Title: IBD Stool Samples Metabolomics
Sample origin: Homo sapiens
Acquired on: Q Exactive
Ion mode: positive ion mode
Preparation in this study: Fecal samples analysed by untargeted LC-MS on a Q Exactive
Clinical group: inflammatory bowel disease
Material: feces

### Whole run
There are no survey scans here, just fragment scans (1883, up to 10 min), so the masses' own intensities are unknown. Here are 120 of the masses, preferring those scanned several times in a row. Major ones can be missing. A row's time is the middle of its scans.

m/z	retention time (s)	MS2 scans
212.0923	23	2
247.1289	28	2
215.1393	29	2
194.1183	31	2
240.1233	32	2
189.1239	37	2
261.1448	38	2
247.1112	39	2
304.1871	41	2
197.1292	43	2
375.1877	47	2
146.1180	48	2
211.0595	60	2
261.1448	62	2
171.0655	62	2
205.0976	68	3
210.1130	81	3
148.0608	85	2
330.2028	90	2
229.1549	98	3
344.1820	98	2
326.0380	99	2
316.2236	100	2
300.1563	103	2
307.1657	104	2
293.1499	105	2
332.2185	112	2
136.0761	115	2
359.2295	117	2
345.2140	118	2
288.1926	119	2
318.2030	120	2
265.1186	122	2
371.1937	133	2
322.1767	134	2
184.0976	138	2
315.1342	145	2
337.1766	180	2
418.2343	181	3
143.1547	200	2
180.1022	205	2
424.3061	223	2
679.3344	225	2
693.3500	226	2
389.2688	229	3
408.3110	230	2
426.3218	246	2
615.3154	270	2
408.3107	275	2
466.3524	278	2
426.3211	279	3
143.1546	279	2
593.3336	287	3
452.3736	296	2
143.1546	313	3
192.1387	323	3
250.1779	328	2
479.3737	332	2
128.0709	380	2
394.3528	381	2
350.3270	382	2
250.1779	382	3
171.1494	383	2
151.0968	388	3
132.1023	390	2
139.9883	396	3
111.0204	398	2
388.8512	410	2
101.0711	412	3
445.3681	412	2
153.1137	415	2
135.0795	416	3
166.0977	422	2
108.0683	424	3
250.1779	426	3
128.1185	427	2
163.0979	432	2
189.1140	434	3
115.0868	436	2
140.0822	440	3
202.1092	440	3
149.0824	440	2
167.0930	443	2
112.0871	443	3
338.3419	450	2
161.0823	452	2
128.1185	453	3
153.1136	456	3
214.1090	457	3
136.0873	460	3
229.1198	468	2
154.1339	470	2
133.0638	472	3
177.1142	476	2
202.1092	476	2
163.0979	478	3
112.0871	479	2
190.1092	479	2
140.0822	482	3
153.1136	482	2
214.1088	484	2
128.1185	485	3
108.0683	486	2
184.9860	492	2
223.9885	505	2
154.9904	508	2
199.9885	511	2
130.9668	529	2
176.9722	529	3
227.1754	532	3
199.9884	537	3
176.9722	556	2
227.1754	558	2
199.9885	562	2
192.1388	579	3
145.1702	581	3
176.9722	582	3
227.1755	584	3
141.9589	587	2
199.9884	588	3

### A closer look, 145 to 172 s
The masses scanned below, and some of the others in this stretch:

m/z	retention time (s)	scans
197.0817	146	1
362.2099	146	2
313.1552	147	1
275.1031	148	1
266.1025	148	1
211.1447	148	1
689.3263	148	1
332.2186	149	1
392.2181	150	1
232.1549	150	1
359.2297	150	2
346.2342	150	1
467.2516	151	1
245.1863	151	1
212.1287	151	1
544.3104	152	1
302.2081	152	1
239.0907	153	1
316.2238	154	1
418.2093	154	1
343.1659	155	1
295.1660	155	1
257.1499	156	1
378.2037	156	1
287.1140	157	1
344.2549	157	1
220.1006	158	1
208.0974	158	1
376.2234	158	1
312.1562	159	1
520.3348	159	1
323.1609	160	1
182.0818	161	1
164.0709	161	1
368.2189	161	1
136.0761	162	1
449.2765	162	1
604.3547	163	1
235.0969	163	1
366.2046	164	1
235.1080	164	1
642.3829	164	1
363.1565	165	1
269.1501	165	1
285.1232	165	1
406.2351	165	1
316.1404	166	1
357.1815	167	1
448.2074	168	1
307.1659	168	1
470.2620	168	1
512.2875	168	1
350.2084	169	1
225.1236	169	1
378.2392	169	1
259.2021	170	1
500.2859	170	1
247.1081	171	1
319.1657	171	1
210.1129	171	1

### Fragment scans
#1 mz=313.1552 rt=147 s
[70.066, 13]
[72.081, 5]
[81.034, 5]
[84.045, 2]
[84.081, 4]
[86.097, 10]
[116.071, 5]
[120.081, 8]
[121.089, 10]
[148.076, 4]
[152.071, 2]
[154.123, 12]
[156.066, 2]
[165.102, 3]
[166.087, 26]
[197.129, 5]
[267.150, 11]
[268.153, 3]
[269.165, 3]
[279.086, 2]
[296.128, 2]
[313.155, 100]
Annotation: Ion C18H21N2O3+, likely [M+H]+ of C18H20N2O3; structure open.
Candidates for C18H20N2O3 [M+H]+, with the chance of each: Phe-Phe, NC(Cc1ccccc1)C(=O)NC(Cc1ccccc1)C(=O)O, p=0.15; not listed, p=0.85
Fragment ions: 313.155 = precursor; 296.128 = C18H18NO3+ loss of NH3; 269.165 = C17H21N2O+ loss of CO2; 267.150 = C17H19N2O+ loss of CH2O2; 197.129 = C10H17N2O2+; 166.087 = C9H12NO2+; 165.102 = C9H13N2O+; 156.066 = C7H10NO3+; 154.123 = C9H16NO+; 152.071 = C8H10NO2+; 148.076 = C9H10NO+; 121.089 = C8H11N+•; 120.081 = C8H10N+; 116.071 = C5H10NO2+; 86.097 = C5H12N+; 84.081 = C5H10N+; 84.045 = C4H6NO+; 81.034 = C5H5O+; 72.081 = C4H10N+; 70.066 = C4H8N+

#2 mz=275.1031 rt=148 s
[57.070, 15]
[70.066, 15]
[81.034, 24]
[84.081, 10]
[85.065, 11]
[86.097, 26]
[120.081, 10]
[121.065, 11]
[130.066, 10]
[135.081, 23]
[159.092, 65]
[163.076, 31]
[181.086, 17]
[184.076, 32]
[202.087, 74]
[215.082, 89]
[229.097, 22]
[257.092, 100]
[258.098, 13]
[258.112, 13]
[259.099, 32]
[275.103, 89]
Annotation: Ion C14H15N2O4+; neutral C14H14N2O4, RDBE 9; structure open.
Fragment ions: 275.103 = precursor; 257.092 = C14H13N2O3+ loss of H2O; 229.097 = C13H13N2O2+ loss of CH2O2; 215.082 = C12H11N2O2+ loss of C2H4O2; 202.087 = C12H12NO2+ loss of C2H3NO2; 184.076 = C12H10NO+ loss of C2H5NO3; 181.086 = C10H13O3+ loss of C4H2N2O; 163.076 = C10H11O2+; 159.092 = C10H11N2+; 135.081 = C9H11O+; 130.066 = C9H8N+; 121.065 = C8H9O+; 120.081 = C8H10N+; 85.065 = C5H9O+; 84.081 = C5H10N+; 81.034 = C5H5O+; 70.066 = C4H8N+; 57.070 = C4H9+

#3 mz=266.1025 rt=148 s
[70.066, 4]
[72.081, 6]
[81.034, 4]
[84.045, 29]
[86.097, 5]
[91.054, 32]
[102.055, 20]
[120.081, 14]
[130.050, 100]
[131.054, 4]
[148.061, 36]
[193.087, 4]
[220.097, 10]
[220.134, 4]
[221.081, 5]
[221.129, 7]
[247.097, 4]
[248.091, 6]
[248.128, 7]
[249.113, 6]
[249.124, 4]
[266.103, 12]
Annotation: Tentative: N-Phenylacetylglutamic acid (C13H15NO5, [M+H]+), O=C(O)CCC(NC(=O)Cc1ccccc1)C(=O)O, or a close isomer. Compound class: Organic acids and derivatives / Carboxylic acids and derivatives.
Fragment ions: 266.103 = precursor; 220.097 = C12H14NO3+ loss of CH2O2; 148.061 = C5H10NO4+; 130.050 = C5H8NO3+; 102.055 = C4H8NO2+; 91.054 = C7H7+; 84.045 = C4H6NO+

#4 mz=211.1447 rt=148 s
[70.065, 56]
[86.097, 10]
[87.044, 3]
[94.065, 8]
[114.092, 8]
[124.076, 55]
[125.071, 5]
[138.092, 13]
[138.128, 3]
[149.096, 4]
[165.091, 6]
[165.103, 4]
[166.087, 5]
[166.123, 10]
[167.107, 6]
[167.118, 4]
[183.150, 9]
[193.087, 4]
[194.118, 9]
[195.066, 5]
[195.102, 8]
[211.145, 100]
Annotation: Composition C11H19N2O2+; not identified further.
Fragment ions: 211.145 = precursor; 194.118 = C11H16NO2+ loss of NH3; 183.150 = C10H19N2O+ loss of CO; 167.118 = C9H15N2O+ loss of C2H4O; 167.107 = C10H15O2+ loss of CH4N2; 166.123 = C10H16NO+ loss of CH3NO; 166.087 = C9H12NO2+ loss of C2H7N; 165.103 = C9H13N2O+ loss of C2H6O; 165.091 = C10H13O2+ loss of CH6N2; 149.096 = C10H13O+ loss of CH6N2O; 138.128 = C9H16N+ loss of C2H3NO2; 138.092 = C8H12NO+ loss of C3H7NO; 125.071 = C6H9N2O+ loss of C5H10O; 124.076 = C7H10NO+ loss of C4H9NO; 114.092 = C6H12NO+ loss of C5H7NO; 94.065 = C6H8N+; 87.044 = C4H7O2+; 86.097 = C5H12N+; 70.065 = C4H8N+

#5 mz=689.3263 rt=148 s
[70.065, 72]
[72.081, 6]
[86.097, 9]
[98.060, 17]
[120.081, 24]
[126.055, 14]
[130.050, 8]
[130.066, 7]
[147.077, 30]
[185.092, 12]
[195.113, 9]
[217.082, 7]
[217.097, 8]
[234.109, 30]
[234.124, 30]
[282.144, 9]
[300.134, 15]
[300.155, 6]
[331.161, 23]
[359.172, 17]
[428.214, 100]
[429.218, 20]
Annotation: Ion C31H45N8O10+, likely [M+H]+ of C31H44N8O10; structure open.
Fragment ions: 428.214 = C18H30N5O7+; 300.134 = C16H18N3O3+; 234.124 = C12H16N3O2+; 234.109 = C8H16N3O5+; 217.097 = C12H13N2O2+; 217.082 = C8H13N2O5+; 195.113 = C10H15N2O2+; 185.092 = C8H13N2O3+; 147.077 = C5H11N2O3+; 130.066 = C9H8N+; 130.050 = C5H8NO3+; 126.055 = C6H8NO2+; 120.081 = C8H10N+; 98.060 = C5H8NO+; 86.097 = C5H12N+; 72.081 = C4H10N+; 70.065 = C4H8N+

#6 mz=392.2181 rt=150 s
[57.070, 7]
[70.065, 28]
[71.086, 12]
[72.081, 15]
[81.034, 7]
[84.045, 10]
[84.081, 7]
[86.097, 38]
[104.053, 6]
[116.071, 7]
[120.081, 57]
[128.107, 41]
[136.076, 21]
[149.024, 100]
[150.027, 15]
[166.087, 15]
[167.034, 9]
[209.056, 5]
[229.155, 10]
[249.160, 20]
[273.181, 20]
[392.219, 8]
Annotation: Ion C20H30N3O5+, likely [M+H]+ of C20H29N3O5; structure open.
Fragment ions: 392.219 = precursor; 273.181 = C13H25N2O4+; 249.160 = C14H21N2O2+; 229.155 = C11H21N2O3+; 209.056 = C9H9N2O4+; 167.034 = C8H7O4+; 166.087 = C9H12NO2+; 149.024 = C8H5O3+; 136.076 = C8H10NO+; 128.107 = C7H14NO+; 120.081 = C8H10N+; 116.071 = C5H10NO2+; 86.097 = C5H12N+; 84.081 = C5H10N+; 84.045 = C4H6NO+; 81.034 = C5H5O+; 72.081 = C4H10N+; 71.086 = C5H11+; 70.065 = C4H8N+; 57.070 = C4H9+

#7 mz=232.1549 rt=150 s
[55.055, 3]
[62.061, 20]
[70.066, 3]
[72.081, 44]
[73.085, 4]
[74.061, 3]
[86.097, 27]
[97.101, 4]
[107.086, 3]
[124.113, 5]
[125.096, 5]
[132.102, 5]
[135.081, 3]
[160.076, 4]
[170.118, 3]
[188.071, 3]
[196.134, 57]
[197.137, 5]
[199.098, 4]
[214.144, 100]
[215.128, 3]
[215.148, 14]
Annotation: Composition C11H22NO4+; not identified further.
Fragment ions: 214.144 = C11H20NO3+ loss of H2O; 196.134 = C11H18NO2+ loss of 2 H2O; 132.102 = C6H14NO2+; 125.096 = C8H13O+; 124.113 = C8H14N+; 97.101 = C7H13+; 86.097 = C5H12N+; 72.081 = C4H10N+; 62.061 = C2H8NO+

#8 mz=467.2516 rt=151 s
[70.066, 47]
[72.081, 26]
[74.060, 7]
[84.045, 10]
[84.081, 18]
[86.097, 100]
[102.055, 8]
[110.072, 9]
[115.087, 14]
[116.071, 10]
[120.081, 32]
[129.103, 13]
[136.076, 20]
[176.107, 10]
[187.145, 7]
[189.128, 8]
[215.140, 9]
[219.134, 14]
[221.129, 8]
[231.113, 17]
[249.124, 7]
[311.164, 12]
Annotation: Ion C22H35N4O7+, likely [M+H]+ of C22H34N4O7; structure open. Likely class: Polypeptides.
Candidates for C22H34N4O7 [M+H]+, with the chance of each: CCC(C)C(NC(=O)C(NC(=O)C(N)Cc1ccccc1)C(C)O)C(=O)NC(CO)C(=O)O (in silico), p=0.15; not listed, p=0.85
Fragment ions: 311.164 = C20H23O3+; 249.124 = C13H17N2O3+; 231.113 = C13H15N2O2+; 221.129 = C12H17N2O2+; 219.134 = C9H19N2O4+; 215.140 = C10H19N2O3+; 189.128 = C13H17O+; 187.145 = C9H19N2O2+; 176.107 = C11H14NO+; 136.076 = C8H10NO+; 129.103 = C6H13N2O+; 120.081 = C8H10N+; 116.071 = C5H10NO2+; 115.087 = C5H11N2O+; 110.072 = C5H8N3+; 102.055 = C4H8NO2+; 86.097 = C5H12N+; 84.081 = C5H10N+; 84.045 = C4H6NO+; 74.060 = C3H8NO+; 72.081 = C4H10N+; 70.066 = C4H8N+

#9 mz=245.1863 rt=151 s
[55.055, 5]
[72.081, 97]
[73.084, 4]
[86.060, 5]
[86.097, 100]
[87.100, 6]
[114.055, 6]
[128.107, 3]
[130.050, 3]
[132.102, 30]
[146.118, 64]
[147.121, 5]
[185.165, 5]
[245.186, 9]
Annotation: Ion C12H25N2O3+, likely [M+H]+ of C12H24N2O3; structure open. Likely class: Carboxylic acids and derivatives.
Fragment ions: 245.186 = precursor; 185.165 = C10H21N2O+ loss of C2H4O2; 146.118 = C7H16NO2+ loss of C5H9NO; 132.102 = C6H14NO2+; 114.055 = C5H8NO2+; 86.097 = C5H12N+; 86.060 = C4H8NO+; 72.081 = C4H10N+; 55.055 = C4H7+

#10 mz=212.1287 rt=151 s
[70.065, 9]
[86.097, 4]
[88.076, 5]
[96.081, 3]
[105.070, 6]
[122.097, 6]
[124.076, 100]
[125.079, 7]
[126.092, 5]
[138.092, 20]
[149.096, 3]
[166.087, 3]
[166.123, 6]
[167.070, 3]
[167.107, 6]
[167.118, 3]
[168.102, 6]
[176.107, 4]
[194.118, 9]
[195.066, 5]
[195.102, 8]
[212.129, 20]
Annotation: Composition C11H18NO3+; not identified further.
Fragment ions: 212.129 = precursor; 195.102 = C11H15O3+ loss of NH3; 194.118 = C11H16NO2+ loss of H2O; 176.107 = C11H14NO+ loss of 2 H2O; 168.102 = C9H14NO2+ loss of C2H4O; 167.107 = C10H15O2+ loss of CH3NO; 166.123 = C10H16NO+ loss of CH2O2; 138.092 = C8H12NO+ loss of C3H6O2; 126.092 = C7H12NO+ loss of C4H6O2; 124.076 = C7H10NO+ loss of C4H8O2; 122.097 = C8H12N+ loss of C3H6O3; 105.070 = C8H9+; 88.076 = C4H10NO+; 70.065 = C4H8N+

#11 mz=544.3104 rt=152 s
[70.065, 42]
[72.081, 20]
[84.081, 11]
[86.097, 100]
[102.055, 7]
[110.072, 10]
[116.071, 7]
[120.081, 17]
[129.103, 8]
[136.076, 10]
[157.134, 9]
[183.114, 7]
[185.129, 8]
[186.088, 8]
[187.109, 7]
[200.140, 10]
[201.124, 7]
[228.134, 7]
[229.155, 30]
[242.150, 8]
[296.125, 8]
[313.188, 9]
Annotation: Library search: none. Formula: undetermined. Low-mass fragments fit 157.134 C8H17N2O+, 136.076 C8H10NO+, 129.103 C6H13N2O+, 120.081 C8H10N+, 116.071 C5H10NO2+, 110.072 C5H8N3+, 102.055 C4H8NO2+, 86.097 C5H12N+, 84.081 C5H10N+, 72.081 C4H10N+, 70.065 C4H8N+. Often a marker: 120.081 (phenylalanine immonium), 86.097 (leucine or isoleucine immonium), 70.065 (proline immonium); isomers are possible.

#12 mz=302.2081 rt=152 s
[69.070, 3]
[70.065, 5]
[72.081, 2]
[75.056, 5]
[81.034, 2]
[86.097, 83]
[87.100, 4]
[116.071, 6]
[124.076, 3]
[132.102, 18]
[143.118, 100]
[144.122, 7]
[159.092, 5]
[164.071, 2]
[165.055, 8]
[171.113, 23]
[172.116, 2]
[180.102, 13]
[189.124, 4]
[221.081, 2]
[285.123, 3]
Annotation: Ion C14H28N3O4+, likely [M+H]+ of C14H27N3O4; structure open.
Candidates for C14H27N3O4 [M+H]+, with the chance of each: Gly-Ile-Ile, CCC(C)C(NC(=O)C(NC(=O)CN)C(C)CC)C(=O)O, p=0.17; Gly-Leu-Ile, CCC(C)C(NC(=O)C(CC(C)C)NC(=O)CN)C(=O)O, p=0.05; Gly-Ile-Leu, CCC(C)C(NC(=O)CN)C(=O)NC(CC(C)C)C(=O)O, p=0.04; not listed, p=0.74
Fragment ions: 171.113 = C8H15N2O2+; 165.055 = C9H9O3+; 159.092 = C10H11N2+; 143.118 = C7H15N2O+; 132.102 = C6H14NO2+; 116.071 = C5H10NO2+; 86.097 = C5H12N+; 75.056 = C2H7N2O+; 70.065 = C4H8N+

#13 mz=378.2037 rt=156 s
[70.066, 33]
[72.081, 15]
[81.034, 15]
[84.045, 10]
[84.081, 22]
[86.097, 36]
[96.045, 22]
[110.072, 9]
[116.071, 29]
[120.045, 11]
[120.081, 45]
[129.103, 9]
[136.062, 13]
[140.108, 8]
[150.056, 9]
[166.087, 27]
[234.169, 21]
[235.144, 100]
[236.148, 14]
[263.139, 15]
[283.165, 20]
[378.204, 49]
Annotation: Ion formula probably C19H28N3O5+. Likely class: Carboxylic acids and derivatives.
Fragment ions: 378.204 = precursor; 283.165 = C14H23N2O4+ loss of C5H5NO; 263.139 = C14H19N2O3+; 235.144 = C13H19N2O2+; 166.087 = C9H12NO2+; 150.056 = C8H8NO2+; 140.108 = C8H14NO+; 129.103 = C6H13N2O+; 120.081 = C8H10N+; 120.045 = C7H6NO+; 116.071 = C5H10NO2+; 110.072 = C5H8N3+; 96.045 = C5H6NO+; 86.097 = C5H12N+; 84.081 = C5H10N+; 84.045 = C4H6NO+; 81.034 = C5H5O+; 72.081 = C4H10N+; 70.066 = C4H8N+

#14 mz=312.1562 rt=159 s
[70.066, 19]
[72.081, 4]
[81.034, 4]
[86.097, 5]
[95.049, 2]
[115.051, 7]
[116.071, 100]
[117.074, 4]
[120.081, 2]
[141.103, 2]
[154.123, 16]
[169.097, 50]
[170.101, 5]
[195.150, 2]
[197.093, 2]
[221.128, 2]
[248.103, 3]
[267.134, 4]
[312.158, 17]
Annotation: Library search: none. Formula candidates: C14H22N3O5+, score 0.13. Low-mass fragments fit 169.097 C8H13N2O2+, 154.123 C9H16NO+, 116.071 C5H10NO2+, 115.051 C4H7N2O2+, 86.097 C5H12N+, 70.066 C4H8N+. Often a marker: 70.066 (proline immonium); isomers are possible.

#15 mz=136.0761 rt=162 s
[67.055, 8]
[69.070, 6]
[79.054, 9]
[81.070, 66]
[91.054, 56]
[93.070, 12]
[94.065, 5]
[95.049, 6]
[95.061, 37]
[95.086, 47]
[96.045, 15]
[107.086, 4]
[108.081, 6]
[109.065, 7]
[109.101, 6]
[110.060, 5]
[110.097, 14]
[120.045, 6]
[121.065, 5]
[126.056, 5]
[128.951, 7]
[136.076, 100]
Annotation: Composition C8H10NO+; not identified further.
Fragment ions: 136.076 = precursor; 120.045 = C7H6NO+ loss of CH4; 110.060 = C6H8NO+ loss of C2H2; 109.065 = C7H9O+ loss of HCN; 108.081 = C7H10N+ loss of CO; 96.045 = C5H6NO+ loss of C3H4; 95.049 = C6H7O+ loss of C2H3N; 94.065 = C6H8N+ loss of C2H2O; 93.070 = C7H9+ loss of HNCO; 91.054 = C7H7+ loss of CH3NO; 81.070 = C6H9+ loss of C2HNO; 79.054 = C6H7+ loss of C2H3NO; 69.070 = C5H9+ loss of C3HNO; 67.055 = C5H7+ loss of C3H3NO

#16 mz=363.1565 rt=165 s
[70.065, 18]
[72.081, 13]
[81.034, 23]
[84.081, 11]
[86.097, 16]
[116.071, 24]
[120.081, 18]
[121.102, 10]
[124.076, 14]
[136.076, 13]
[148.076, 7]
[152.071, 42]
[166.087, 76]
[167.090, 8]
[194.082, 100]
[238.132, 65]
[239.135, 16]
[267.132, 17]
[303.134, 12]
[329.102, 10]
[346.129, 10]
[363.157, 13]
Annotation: Ion C18H23N2O6+, likely [M+H]+ of C18H22N2O6; structure open.
Fragment ions: 363.157 = precursor; 346.129 = C18H20NO6+ loss of NH3; 303.134 = C16H19N2O4+ loss of C2H4O2; 238.132 = C12H18N2O3+•; 194.082 = C10H12NO3+; 166.087 = C9H12NO2+; 152.071 = C8H10NO2+; 148.076 = C9H10NO+; 136.076 = C8H10NO+; 124.076 = C7H10NO+; 121.102 = C9H13+; 120.081 = C8H10N+; 116.071 = C5H10NO2+; 86.097 = C5H12N+; 84.081 = C5H10N+; 81.034 = C5H5O+; 72.081 = C4H10N+; 70.065 = C4H8N+

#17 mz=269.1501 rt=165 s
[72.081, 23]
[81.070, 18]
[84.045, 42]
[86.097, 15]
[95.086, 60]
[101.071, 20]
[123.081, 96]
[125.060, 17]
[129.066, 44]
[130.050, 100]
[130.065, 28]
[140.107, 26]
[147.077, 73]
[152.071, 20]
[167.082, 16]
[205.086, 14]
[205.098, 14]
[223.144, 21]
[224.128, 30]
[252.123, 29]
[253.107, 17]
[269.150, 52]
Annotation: Composition C13H21N2O4+; not identified further. Likely class: Carboxylic acids and derivatives.
Fragment ions: 269.150 = precursor; 252.123 = C13H18NO4+ loss of NH3; 224.128 = C12H18NO3+ loss of CH3NO; 223.144 = C12H19N2O2+ loss of CH2O2; 205.098 = C11H13N2O2+; 205.086 = C12H13O3+; 167.082 = C8H11N2O2+; 152.071 = C8H10NO2+; 147.077 = C5H11N2O3+; 140.107 = C8H14NO+; 130.065 = C9H8N+; 130.050 = C5H8NO3+; 129.066 = C5H9N2O2+; 125.060 = C7H9O2+; 123.081 = C8H11O+; 101.071 = C4H9N2O+; 95.086 = C7H11+; 86.097 = C5H12N+; 84.045 = C4H6NO+; 81.070 = C6H9+; 72.081 = C4H10N+

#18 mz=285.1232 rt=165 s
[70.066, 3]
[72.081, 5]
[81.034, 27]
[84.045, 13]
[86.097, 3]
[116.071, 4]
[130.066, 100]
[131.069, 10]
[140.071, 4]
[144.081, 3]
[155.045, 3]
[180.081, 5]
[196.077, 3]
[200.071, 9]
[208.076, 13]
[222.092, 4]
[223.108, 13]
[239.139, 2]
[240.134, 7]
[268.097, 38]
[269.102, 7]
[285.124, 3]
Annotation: [M+H]+ of C16H16N2O3; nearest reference O=C(O)C(Cc1c[nH]c2ccccc12)NCc1ccco1, or a close isomer.
Fragment ions: 285.124 = precursor; 268.097 = C16H14NO3+ loss of NH3; 222.092 = C15H12NO+ loss of CH5NO2; 208.076 = C14H10NO+ loss of C2H7NO2; 200.071 = C12H10NO2+ loss of C4H7NO; 196.077 = C13H10NO+ loss of C3H7NO2; 180.081 = C13H10N+; 144.081 = C10H10N+; 130.066 = C9H8N+; 81.034 = C5H5O+

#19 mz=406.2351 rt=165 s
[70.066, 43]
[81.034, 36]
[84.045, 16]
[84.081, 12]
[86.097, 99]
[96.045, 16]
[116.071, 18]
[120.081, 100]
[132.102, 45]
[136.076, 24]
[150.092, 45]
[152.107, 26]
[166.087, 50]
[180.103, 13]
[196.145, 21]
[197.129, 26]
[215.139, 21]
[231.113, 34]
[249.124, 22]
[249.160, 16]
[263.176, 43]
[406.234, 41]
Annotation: Ion formula probably C24H33NNaO3+. This ion alone may not settle the call.
Fragment ions: 406.234 = precursor; 180.103 = C10H14NO2+; 166.087 = C9H12NO2+; 152.107 = C9H14NO+; 150.092 = C9H12NO+; 136.076 = C8H10NO+; 132.102 = C6H14NO2+; 120.081 = C8H10N+; 116.071 = C5H10NO2+; 96.045 = C5H6NO+; 86.097 = C5H12N+; 84.081 = C5H10N+; 84.045 = C4H6NO+; 81.034 = C5H5O+; 70.066 = C4H8N+

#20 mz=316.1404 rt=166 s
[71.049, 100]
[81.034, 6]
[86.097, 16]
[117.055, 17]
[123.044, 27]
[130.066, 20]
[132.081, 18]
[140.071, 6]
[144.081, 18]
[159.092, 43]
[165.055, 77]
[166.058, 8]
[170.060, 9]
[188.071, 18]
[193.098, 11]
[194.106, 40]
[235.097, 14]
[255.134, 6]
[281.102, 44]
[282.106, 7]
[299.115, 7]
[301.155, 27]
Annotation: Ion C14H22NO7+, likely [M+NH4]+ of C14H18O7; structure open.
Fragment ions: 281.102 = C14H17O6+ loss of H2O + NH3; 235.097 = C13H15O4+; 188.071 = C11H10NO2+; 170.060 = C11H8NO+; 165.055 = C9H9O3+; 123.044 = C7H7O2+; 117.055 = C5H9O3+; 81.034 = C5H5O+; 71.049 = C4H7O+

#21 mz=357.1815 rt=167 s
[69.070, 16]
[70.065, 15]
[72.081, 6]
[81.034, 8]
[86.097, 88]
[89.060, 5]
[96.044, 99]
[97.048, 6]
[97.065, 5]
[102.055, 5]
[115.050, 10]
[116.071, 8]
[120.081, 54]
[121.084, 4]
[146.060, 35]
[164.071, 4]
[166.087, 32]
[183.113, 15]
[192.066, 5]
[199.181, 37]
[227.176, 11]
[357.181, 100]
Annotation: Ion formula probably C20H25N2O4+. This ion alone may not settle the call.
Fragment ions: 357.181 = precursor; 192.066 = C10H10NO3+; 183.113 = C9H15N2O2+; 166.087 = C9H12NO2+; 164.071 = C9H10NO2+; 146.060 = C9H8NO+; 120.081 = C8H10N+; 116.071 = C5H10NO2+; 115.050 = C4H7N2O2+; 102.055 = C4H8NO2+; 97.065 = C6H9O+; 96.044 = C5H6NO+; 86.097 = C5H12N+; 81.034 = C5H5O+; 72.081 = C4H10N+; 70.065 = C4H8N+; 69.070 = C5H9+

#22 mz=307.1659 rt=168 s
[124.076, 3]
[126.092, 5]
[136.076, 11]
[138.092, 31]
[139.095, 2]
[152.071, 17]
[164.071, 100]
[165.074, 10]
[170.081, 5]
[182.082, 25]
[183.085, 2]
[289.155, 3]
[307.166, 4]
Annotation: Composition C16H23N2O4+; not identified further.
Fragment ions: 307.166 = precursor; 182.082 = C9H12NO3+; 170.081 = C8H12NO3+; 164.071 = C9H10NO2+; 152.071 = C8H10NO2+; 138.092 = C8H12NO+; 136.076 = C8H10NO+; 126.092 = C7H12NO+

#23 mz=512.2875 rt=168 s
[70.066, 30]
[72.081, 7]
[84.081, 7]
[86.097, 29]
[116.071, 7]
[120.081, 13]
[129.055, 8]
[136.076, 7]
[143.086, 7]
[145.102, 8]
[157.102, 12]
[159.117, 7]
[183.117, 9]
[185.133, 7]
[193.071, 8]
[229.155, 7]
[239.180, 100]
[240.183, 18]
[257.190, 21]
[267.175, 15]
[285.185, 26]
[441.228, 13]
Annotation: Ion formula probably C26H42NO9+.
Fragment ions: 441.228 = C26H33O6+; 285.185 = C19H25O2+; 267.175 = C19H23O+; 257.190 = C18H25O+; 239.180 = C18H23+; 193.071 = C7H13O6+; 185.133 = C14H17+; 183.117 = C14H15+; 159.117 = C12H15+; 157.102 = C12H13+; 145.102 = C11H13+; 143.086 = C11H11+; 129.055 = C6H9O3+

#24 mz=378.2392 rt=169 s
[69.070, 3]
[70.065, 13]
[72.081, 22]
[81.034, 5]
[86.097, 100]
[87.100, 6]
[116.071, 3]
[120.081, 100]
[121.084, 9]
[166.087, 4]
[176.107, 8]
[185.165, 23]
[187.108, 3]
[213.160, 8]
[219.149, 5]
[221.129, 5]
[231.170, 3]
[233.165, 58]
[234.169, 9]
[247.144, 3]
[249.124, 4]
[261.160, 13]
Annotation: Ion C20H32N3O4+, likely [M+H]+ of C20H31N3O4; structure open.
Candidates for C20H31N3O4 [M+H]+, with the chance of each: Ile-Phe-Val, CCC(C)C(N)C(=O)NC(Cc1ccccc1)C(=O)NC(C(=O)O)C(C)C, p=0.23; Leu-Phe-Val, CC(C)CC(N)C(=O)NC(Cc1ccccc1)C(=O)NC(C(=O)O)C(C)C, p=0.05; Leu-Val-Phe, CC(C)CC(N)C(=O)NC(C(=O)NC(Cc1ccccc1)C(=O)O)C(C)C, p=0.04; not listed, p=0.68
Fragment ions: 261.160 = C15H21N2O2+; 249.124 = C13H17N2O3+; 233.165 = C14H21N2O+; 221.129 = C12H17N2O2+; 219.149 = C13H19N2O+; 213.160 = C11H21N2O2+; 185.165 = C10H21N2O+; 176.107 = C11H14NO+; 166.087 = C9H12NO2+; 120.081 = C8H10N+; 86.097 = C5H12N+; 81.034 = C5H5O+; 72.081 = C4H10N+; 70.065 = C4H8N+

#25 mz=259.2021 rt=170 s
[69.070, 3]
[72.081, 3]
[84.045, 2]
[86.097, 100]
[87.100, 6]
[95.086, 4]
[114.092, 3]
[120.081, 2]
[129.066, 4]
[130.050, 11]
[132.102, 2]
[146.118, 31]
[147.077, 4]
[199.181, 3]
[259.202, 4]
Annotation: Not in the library, but it fragments like H-Leu-Ile-OH (CCC(C)C(NC(=O)C(N)CC(C)C)C(=O)O) offset by +14.0157 = +CH2. (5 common, 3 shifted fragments) Formula C13H26N2O3, [M+H]+. Most simply one more CH2 (methylated form or homolog), position undetermined. The formula is firmer than the structure.
Fragment ions: 259.202 = precursor; 199.181 = C11H23N2O+ loss of C2H4O2; 146.118 = C7H16NO2+; 132.102 = C6H14NO2+; 120.081 = C8H10N+; 86.097 = C5H12N+; 72.081 = C4H10N+; 69.070 = C5H9+

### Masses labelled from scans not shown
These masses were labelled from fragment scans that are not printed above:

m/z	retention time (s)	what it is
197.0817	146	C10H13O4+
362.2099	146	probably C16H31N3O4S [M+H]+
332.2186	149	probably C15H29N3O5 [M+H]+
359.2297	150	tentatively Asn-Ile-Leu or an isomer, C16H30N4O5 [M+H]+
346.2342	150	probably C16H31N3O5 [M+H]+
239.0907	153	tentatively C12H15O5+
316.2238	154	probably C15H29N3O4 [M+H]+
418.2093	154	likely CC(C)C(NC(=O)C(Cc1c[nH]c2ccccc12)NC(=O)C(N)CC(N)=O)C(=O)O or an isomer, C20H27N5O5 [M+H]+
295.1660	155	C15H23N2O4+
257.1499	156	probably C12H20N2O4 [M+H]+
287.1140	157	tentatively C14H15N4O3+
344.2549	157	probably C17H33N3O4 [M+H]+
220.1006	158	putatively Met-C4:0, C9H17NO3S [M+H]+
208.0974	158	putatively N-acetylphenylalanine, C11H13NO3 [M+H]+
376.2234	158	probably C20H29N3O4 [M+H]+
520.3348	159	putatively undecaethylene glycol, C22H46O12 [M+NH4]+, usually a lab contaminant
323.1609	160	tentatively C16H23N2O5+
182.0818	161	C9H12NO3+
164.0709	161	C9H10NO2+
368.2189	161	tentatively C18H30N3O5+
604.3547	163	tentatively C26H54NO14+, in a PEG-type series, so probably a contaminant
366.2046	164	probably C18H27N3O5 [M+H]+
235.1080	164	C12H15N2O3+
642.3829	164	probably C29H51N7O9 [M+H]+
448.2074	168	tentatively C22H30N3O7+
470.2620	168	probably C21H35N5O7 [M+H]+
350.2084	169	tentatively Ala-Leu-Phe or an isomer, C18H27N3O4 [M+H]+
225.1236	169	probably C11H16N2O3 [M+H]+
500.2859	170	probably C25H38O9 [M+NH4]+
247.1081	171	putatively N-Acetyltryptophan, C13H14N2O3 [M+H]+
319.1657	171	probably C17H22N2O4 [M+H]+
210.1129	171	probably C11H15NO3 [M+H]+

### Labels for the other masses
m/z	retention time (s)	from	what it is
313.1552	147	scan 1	probably C18H20N2O3 [M+H]+
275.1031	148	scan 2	C14H15N2O4+
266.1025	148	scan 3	tentatively N-Phenylacetylglutamic acid or an isomer, C13H15NO5 [M+H]+
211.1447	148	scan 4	C11H19N2O2+
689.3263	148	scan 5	probably C31H44N8O10 [M+H]+
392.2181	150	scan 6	probably C20H29N3O5 [M+H]+
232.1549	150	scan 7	C11H22NO4+
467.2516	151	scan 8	probably C22H34N4O7 [M+H]+
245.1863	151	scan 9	probably C12H24N2O3 [M+H]+
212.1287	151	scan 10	C11H18NO3+
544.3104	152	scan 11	unassigned
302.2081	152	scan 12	probably C14H27N3O4 [M+H]+
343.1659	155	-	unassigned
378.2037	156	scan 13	tentatively C19H28N3O5+
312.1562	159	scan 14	unassigned
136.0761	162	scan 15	C8H10NO+
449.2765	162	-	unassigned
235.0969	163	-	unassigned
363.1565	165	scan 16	probably C18H22N2O6 [M+H]+
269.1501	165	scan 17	C13H21N2O4+
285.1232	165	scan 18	tentatively O=C(O)C(Cc1c[nH]c2ccccc12)NCc1ccco1 or an isomer, C16H16N2O3 [M+H]+
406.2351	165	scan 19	tentatively C24H33NNaO3+
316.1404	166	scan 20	probably C14H18O7 [M+NH4]+
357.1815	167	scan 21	tentatively C20H25N2O4+
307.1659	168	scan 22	C16H23N2O4+
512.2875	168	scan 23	tentatively C26H42NO9+
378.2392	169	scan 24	probably C20H31N3O4 [M+H]+
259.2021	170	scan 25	probably C13H26N2O3 [M+H]+